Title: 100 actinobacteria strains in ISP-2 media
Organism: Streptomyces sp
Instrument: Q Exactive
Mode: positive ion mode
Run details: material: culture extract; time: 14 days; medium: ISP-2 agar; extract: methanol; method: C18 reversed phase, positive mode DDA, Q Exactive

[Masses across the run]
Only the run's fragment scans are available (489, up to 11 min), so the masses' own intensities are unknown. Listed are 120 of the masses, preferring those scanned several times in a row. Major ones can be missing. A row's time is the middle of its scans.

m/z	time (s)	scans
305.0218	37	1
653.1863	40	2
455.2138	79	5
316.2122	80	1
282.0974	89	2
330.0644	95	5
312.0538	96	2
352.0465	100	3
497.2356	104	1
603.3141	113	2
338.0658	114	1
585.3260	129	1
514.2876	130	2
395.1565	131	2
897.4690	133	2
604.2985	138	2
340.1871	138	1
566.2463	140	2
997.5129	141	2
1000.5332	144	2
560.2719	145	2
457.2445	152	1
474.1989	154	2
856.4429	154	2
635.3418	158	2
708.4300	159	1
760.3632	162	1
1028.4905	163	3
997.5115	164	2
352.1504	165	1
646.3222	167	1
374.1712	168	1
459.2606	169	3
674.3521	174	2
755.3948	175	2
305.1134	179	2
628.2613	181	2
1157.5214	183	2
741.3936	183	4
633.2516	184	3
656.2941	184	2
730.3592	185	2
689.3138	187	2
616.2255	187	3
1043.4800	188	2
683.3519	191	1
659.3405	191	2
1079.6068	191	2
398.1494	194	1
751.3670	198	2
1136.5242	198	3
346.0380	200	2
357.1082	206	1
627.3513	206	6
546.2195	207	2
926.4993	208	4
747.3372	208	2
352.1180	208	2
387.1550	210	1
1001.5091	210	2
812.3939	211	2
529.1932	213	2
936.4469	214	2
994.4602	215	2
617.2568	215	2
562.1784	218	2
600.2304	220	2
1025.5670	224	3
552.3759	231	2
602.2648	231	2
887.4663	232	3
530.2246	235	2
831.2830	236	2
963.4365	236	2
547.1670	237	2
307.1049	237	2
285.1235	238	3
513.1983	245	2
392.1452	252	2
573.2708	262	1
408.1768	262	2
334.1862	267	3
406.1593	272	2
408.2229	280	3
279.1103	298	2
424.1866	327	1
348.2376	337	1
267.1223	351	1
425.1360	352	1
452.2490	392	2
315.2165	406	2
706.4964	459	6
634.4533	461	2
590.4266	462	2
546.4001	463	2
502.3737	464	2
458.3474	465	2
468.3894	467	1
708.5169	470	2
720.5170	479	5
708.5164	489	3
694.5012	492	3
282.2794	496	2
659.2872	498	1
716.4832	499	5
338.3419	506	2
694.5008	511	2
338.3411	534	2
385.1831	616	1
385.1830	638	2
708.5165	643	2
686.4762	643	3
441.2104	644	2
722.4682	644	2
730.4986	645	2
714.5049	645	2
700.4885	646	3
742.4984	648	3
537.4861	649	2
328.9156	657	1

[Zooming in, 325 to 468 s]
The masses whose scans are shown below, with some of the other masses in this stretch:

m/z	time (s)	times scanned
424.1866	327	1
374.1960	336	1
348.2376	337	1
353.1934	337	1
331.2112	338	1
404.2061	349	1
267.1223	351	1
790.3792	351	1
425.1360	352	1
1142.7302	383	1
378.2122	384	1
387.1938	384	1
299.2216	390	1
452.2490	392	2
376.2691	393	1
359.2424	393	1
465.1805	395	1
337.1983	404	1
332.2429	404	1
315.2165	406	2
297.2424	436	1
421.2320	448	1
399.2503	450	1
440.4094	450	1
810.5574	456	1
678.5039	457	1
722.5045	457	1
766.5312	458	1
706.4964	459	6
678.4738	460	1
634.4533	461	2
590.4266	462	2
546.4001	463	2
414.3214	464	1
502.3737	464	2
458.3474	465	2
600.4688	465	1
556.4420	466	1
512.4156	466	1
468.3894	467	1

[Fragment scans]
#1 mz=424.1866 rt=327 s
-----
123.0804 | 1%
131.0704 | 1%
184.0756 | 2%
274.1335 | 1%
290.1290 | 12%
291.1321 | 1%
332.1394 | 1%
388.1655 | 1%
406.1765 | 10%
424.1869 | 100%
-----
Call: Tentative composition C23H26N3O5+. Estimated probability 0.66.
Peaks: 424.1869 = C23H26N3O5+ (precursor); 406.1765 = C23H24N3O4+ loss of H2O; 388.1655 = C23H22N3O3+ loss of 2 H2O; 332.1394 = C20H18N3O2+ loss of C3H8O3; 290.1290 = C18H16N3O+; 274.1335 = C18H16N3+; 184.0756 = C12H10NO+; 131.0704 = C6H11O3+; 123.0804 = C8H11O+

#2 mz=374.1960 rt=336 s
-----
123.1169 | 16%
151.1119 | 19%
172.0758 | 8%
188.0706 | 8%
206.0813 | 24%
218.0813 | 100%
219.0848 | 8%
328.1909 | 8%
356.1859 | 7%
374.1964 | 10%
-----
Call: Likely formula C21H27NO5 ([M+H]+, ion C21H28NO5+). Estimated probability 0.85.
Peaks: 374.1964 = C21H28NO5+ (precursor); 356.1859 = C21H26NO4+ loss of H2O; 328.1909 = C20H26NO3+ loss of CH2O2; 218.0813 = C12H12NO3+; 206.0813 = C11H12NO3+; 188.0706 = C11H10NO2+; 172.0758 = C11H10NO+; 151.1119 = C10H15O+; 123.1169 = C9H15+

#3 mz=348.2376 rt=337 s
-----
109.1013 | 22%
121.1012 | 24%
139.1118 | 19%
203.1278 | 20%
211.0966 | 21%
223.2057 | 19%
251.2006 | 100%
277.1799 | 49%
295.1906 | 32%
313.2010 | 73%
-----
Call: Likely formula C17H30O6 ([M+NH4]+, ion C17H34NO6+). Estimated probability 0.97.
Peaks: 313.2010 = C17H29O5+ loss of H2O + NH3; 295.1906 = C17H27O4+ loss of 2 H2O + NH3; 277.1799 = C17H25O3+; 251.2006 = C16H27O2+; 223.2057 = C15H27O+; 203.1278 = C10H19O4+; 139.1118 = C9H15O+; 121.1012 = C9H13+; 109.1013 = C8H13+

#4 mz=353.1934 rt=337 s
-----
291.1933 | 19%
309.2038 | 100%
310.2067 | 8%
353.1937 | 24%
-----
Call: Comes out with scan 3, and the two masses fit one molecule, C17H30O6, as [M+NH4]+ there and [M+Na]+ here. That would make the ion C17H30NaO6+.
Peaks: 353.1937 = C17H30NaO6+ (precursor); 309.2038 = C16H30NaO4+ loss of CO2; 291.1933 = C16H28NaO3+ loss of CH2O3

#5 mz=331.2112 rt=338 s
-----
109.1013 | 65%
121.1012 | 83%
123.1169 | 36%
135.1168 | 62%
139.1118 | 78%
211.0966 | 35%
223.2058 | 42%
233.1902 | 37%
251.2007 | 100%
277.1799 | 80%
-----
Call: Appears at about the same time as scan 3, and together they fit one molecule, C17H30O6, as [M+NH4]+ there and [M+H]+ here. That would make the ion C17H31O6+.
Peaks: 277.1799 = C17H25O3+ loss of 3 H2O; 251.2007 = C16H27O2+ loss of CH4O4; 233.1902 = C16H25O+; 223.2058 = C15H27O+; 139.1118 = C9H15O+; 135.1168 = C10H15+; 123.1169 = C9H15+; 121.1012 = C9H13+; 109.1013 = C8H13+

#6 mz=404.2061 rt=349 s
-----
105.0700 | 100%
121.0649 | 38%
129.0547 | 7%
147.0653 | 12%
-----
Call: Likely formula C22H26O6 ([M+NH4]+, ion C22H30NO6+). Estimated probability 0.96.
Peaks: 147.0653 = C6H11O4+; 129.0547 = C6H9O3+; 121.0649 = C8H9O+; 105.0700 = C8H9+
Ranked candidates for C22H26O6 [M+NH4]+: Cc1ccc(C2OC3COC(c4ccc(C)cc4)OC3C(C(O)CO)O2)cc1, p=47%; Cc1ccc(C2OCC(C(O)C(O)C3COC(c4ccc(C)cc4)O3)O2)cc1, p=9%; Cc1ccccc1C1OC2COC(c3ccccc3C)OC2C(C(O)CO)O1, p=4%; Cc1ccc(C2OCC(C3OC(c4ccc(C)cc4)OC3C(O)CO)O2)cc1, p=3%; other, p=37%

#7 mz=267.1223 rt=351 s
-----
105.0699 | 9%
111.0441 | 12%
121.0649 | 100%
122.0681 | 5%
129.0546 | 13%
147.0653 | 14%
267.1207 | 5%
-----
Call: Composition C14H19O5+; not identified further. Estimated probability 0.99.
Peaks: 267.1207 = C14H19O5+ (precursor); 147.0653 = C6H11O4+; 129.0546 = C6H9O3+; 121.0649 = C8H9O+; 111.0441 = C6H7O2+; 105.0699 = C8H9+

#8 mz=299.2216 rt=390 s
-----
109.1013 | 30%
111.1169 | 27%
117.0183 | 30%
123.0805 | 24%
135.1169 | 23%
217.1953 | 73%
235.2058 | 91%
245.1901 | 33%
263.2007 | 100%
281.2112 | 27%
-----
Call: Likely formula C17H30O4 ([M+H]+, ion C17H31O4+). Estimated probability 0.84.
Peaks: 281.2112 = C17H29O3+ loss of H2O; 263.2007 = C17H27O2+ loss of 2 H2O; 245.1901 = C17H25O+ loss of 3 H2O; 235.2058 = C16H27O+ loss of CH2O2 + H2O; 217.1953 = C16H25+; 135.1169 = C10H15+; 123.0805 = C8H11O+; 117.0183 = C4H5O4+; 111.1169 = C8H15+; 109.1013 = C8H13+

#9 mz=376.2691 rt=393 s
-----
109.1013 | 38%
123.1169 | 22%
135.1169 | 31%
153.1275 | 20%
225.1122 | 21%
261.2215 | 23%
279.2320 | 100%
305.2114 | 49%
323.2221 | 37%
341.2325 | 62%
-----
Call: Tentative composition C19H38NO6+. Estimated probability 0.84.
Peaks: 341.2325 = C19H33O5+ loss of H2O + NH3; 323.2221 = C19H31O4+ loss of 2 H2O + NH3; 305.2114 = C19H29O3+; 279.2320 = C18H31O2+; 261.2215 = C18H29O+; 153.1275 = C10H17O+; 135.1169 = C10H15+; 123.1169 = C9H15+; 109.1013 = C8H13+

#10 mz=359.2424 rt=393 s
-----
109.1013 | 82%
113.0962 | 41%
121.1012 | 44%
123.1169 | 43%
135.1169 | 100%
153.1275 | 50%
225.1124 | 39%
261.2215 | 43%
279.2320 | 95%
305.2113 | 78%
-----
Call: Tentative composition C19H35O6+. This ion alone may not settle the call. Estimated probability 0.81.
Peaks: 305.2113 = C19H29O3+ loss of 3 H2O; 279.2320 = C18H31O2+ loss of CH4O4; 261.2215 = C18H29O+; 153.1275 = C10H17O+; 135.1169 = C10H15+; 123.1169 = C9H15+; 121.1012 = C9H13+; 113.0962 = C7H13O+; 109.1013 = C8H13+

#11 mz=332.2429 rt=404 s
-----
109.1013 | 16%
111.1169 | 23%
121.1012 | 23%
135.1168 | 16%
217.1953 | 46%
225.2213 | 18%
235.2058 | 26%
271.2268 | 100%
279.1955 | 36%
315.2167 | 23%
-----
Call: Tentative composition C17H34NO5+. Estimated probability 0.89.
Peaks: 315.2167 = C17H31O5+ loss of NH3; 279.1955 = C17H27O3+ loss of 2 H2O + NH3; 271.2268 = C16H31O3+ loss of CH3NO2; 235.2058 = C16H27O+; 225.2213 = C15H29O+; 217.1953 = C16H25+; 135.1168 = C10H15+; 121.1012 = C9H13+; 111.1169 = C8H15+; 109.1013 = C8H13+

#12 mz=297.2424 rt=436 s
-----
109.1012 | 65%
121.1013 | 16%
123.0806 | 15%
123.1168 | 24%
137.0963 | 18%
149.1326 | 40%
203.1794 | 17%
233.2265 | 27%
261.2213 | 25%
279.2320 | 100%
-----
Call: Composition C18H33O3+; not identified further. Estimated probability 1.00.
Peaks: 279.2320 = C18H31O2+ loss of H2O; 261.2213 = C18H29O+ loss of 2 H2O; 233.2265 = C17H29+ loss of CH2O2 + H2O; 203.1794 = C15H23+; 149.1326 = C11H17+; 137.0963 = C9H13O+; 123.1168 = C9H15+; 123.0806 = C8H11O+; 121.1013 = C9H13+; 109.1012 = C8H13+

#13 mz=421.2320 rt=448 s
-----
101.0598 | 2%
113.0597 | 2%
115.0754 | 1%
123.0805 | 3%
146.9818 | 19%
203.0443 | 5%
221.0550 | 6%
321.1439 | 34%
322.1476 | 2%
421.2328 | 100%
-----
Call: Likely formula C18H39O7P ([M+Na]+, ion C18H39NaO7P+). Estimated probability 0.98. Class: Organic phosphoric acids and derivatives.
Peaks: 421.2328 = C18H39NaO7P+ (precursor); 321.1439 = C12H27NaO6P+; 221.0550 = C6H15NaO5P+; 203.0443 = C6H13NaO4P+; 146.9818 = C2H5NaO4P+; 123.0805 = C8H11O+; 115.0754 = C6H11O2+; 113.0597 = C6H9O2+; 101.0598 = C5H9O2+
Ranked candidates for C18H39O7P [M+Na]+: Tri(butoxyethyl)phosphate, CCCCOCCOP(=O)(OCCOCCCC)OCCOCCCC, p=17%; other, p=83%

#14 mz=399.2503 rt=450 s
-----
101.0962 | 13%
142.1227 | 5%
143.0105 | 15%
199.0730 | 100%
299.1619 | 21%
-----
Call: Appears at about the same time as scan 13, and the two masses fit one molecule, C18H39O7P, as [M+Na]+ there and [M+H]+ here. [M+H]+ of Tri(butoxyethyl)phosphate (C18H39O7P); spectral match. CCCCOCCOP(=O)(OCCOCCCC)OCCOCCCC Isomers are not excluded.
Peaks: 299.1619 = C12H28O6P+ (*OP(=O)(OCCOCCCC)OCCOCCCC); 199.0730 = C6H16O5P+; 143.0105 = C2H8O5P+

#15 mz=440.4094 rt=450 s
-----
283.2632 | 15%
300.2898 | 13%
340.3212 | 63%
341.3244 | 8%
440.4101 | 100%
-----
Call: Likely formula C27H53NO3 ([M+H]+, ion C27H54NO3+). Estimated probability 0.96. Class: Fatty Acyls.
Peaks: 440.4101 = C27H54NO3+ (precursor); 340.3212 = C21H42NO2+; 300.2898 = C18H38NO2+; 283.2632 = C18H35O2+
Ranked candidates for C27H53NO3 [M+H]+: CCCCCCCCCCCCCCCC(=O)OCCN1C(C)(C)CC(O)CC1(C)C (in silico), p=21%; other, p=79%

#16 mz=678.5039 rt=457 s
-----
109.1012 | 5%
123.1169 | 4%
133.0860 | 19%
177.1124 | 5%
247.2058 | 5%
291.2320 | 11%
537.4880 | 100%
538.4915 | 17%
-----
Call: Fragments are those of a phosphatidylethanolamine. Mass fits PE 31:0, C36H72NO8P, as [M+H]+.
Peaks: 537.4880 = C34H65O4+; 291.2320 = C19H31O2+; 247.2058 = C17H27O+; 123.1169 = C9H15+; 109.1012 = C8H13+

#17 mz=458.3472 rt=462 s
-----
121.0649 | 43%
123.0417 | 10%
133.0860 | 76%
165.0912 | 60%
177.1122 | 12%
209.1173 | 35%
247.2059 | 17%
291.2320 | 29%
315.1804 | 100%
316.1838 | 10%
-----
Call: Likely formula C25H44O6 ([M+NH4]+, ion C25H48NO6+). Estimated probability 0.97. Class: Benzene and substituted derivatives.
Peaks: 315.1804 = C16H27O6+; 247.2059 = C17H27O+; 209.1173 = C12H17O3+; 165.0912 = C10H13O2+; 121.0649 = C8H9O+
Ranked candidates for C25H44O6 [M+NH4]+: CCCCCCC(C)(C)c1ccc(OCCOCCOCCOCCOCCO)cc1, p=43%; CCCCCCCCCc1ccc(OCCOCCOCCOCCOCCO)cc1, p=11%; CCCCCC(C)(CC)c1ccc(OCCOCCOCCOCCOCCO)cc1, p=4%; CCC(C)CCC(CC)c1ccc(OCCOCCOCCOCCOCCO)cc1, p=4%; other, p=38%

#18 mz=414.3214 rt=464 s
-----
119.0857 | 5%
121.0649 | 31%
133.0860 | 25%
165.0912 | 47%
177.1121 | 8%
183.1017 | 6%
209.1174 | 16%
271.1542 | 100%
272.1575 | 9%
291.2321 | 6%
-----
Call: Likely formula C23H40O5 ([M+NH4]+, ion C23H44NO5+). Estimated probability 0.94.
Peaks: 271.1542 = C14H23O5+; 209.1174 = C12H17O3+; 183.1017 = C10H15O3+; 165.0912 = C10H13O2+; 121.0649 = C8H9O+; 119.0857 = C9H11+
Ranked candidates for C23H40O5 [M+NH4]+: CCCCCCC(C)(C)c1ccc(OCCOCCOCCOCCO)cc1, p=8%; nonoxynol 4, CCCCCCCCCc1ccc(OCCOCCOCCOCCO)cc1, p=6%; other, p=86%

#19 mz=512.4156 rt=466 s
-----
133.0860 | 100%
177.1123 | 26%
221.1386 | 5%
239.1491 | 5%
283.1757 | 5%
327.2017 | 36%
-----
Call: Likely formula C26H54O8 ([M+NH4]+, ion C26H58NO8+). Estimated probability 0.96. Class: Organooxygen compounds.
Peaks: 327.2017 = C14H31O8+; 283.1757 = C12H27O7+; 239.1491 = C10H23O6+; 221.1386 = C10H21O5+; 177.1123 = C8H17O4+; 133.0860 = C6H13O3+
Ranked candidates for C26H54O8 [M+NH4]+: Dodecylheptaglycol, CCCCCCCCCCCCOCCOCCOCCOCCOCCOCCOCCO, p=38%; CCCCCCCCCCC(C)OCCOCCOCCOCCOCCOCCOCCO (in silico), p=4%; CCCCCCCC(CCCC)OCCOCCOCCOCCOCCOCCOCCO, p=4%; other, p=54%

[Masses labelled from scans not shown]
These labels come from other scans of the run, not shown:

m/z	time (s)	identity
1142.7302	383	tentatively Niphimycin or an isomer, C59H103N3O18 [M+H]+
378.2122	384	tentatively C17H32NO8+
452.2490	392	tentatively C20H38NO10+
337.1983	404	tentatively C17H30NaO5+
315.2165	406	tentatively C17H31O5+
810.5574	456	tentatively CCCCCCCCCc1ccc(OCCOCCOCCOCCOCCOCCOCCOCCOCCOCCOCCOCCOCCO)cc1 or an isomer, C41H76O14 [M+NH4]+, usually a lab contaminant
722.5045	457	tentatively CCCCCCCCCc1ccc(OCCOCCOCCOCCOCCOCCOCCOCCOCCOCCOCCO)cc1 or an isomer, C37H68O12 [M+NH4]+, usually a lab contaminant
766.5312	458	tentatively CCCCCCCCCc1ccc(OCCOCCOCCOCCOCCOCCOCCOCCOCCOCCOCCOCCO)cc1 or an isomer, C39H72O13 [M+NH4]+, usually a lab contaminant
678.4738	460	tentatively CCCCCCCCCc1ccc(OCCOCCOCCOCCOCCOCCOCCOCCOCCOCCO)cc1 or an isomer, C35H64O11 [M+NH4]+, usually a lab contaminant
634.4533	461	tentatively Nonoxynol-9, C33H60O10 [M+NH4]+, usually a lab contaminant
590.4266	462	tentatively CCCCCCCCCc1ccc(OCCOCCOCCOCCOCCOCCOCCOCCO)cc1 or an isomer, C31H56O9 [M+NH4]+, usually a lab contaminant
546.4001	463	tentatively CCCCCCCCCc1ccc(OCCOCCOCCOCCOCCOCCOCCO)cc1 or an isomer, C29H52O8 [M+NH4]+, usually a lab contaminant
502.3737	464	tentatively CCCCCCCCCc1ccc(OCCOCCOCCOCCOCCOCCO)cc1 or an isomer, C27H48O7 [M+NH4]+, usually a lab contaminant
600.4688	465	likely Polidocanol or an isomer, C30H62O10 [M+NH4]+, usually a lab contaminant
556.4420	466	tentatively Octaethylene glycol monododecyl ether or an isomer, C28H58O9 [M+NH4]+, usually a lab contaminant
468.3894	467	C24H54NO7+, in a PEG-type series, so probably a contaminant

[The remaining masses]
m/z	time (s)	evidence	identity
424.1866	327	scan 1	tentatively C23H26N3O5+
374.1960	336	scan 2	probably C21H27NO5 [M+H]+
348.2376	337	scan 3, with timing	probably [M+NH4]+ of the molecule that gives 331.2112 (C17H30O6)
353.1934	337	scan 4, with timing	probably [M+Na]+ of the molecule that gives 331.2112 (C17H30O6)
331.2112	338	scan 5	probably C17H30O6 [M+H]+
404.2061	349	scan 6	probably C22H26O6 [M+NH4]+
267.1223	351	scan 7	C14H19O5+
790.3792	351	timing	probably [2M+NH4]+ of the molecule that gives 404.2061 (C22H26O6)
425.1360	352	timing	probably [M+K]+ of the molecule that gives 404.2061 (C22H26O6)
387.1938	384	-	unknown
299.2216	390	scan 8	probably C17H30O4 [M+H]+
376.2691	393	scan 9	tentatively C19H38NO6+
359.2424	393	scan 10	tentatively C19H35O6+
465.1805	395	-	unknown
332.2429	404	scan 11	tentatively C17H34NO5+
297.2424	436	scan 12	C18H33O3+
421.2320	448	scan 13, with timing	probably [M+Na]+ of the molecule that gives 399.2503 (putatively Tri(butoxyethyl)phosphate), usually a lab contaminant
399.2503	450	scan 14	putatively Tri(butoxyethyl)phosphate, C18H39O7P [M+H]+, usually a lab contaminant
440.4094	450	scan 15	probably C27H53NO3 [M+H]+
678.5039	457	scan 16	PE 31:0, C36H72NO8P [M+H]+
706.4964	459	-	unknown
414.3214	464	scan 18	probably C23H40O5 [M+NH4]+, in a PEG-type series, so probably a contaminant
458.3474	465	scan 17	probably C25H44O6 [M+NH4]+, in a PEG-type series, so probably a contaminant
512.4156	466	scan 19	probably C26H54O8 [M+NH4]+, in a PEG-type series, so probably a contaminant

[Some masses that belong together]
- At 338 s, 3 masses probably come from one molecule, C17H30O6: 331.2112 [M+H]+, 353.1934 [M+Na]+ and 348.2376 [M+NH4]+.
- At 349 s, 3 masses probably come from one molecule, C22H26O6: 404.2061 [M+NH4]+, 425.1360 [M+K]+ and 790.3792 [2M+NH4]+.
- At 450 s, 2 masses probably come from one molecule, putatively Tri(butoxyethyl)phosphate (C18H39O7P), usually a lab contaminant: 399.2503 [M+H]+ and 421.2320 [M+Na]+.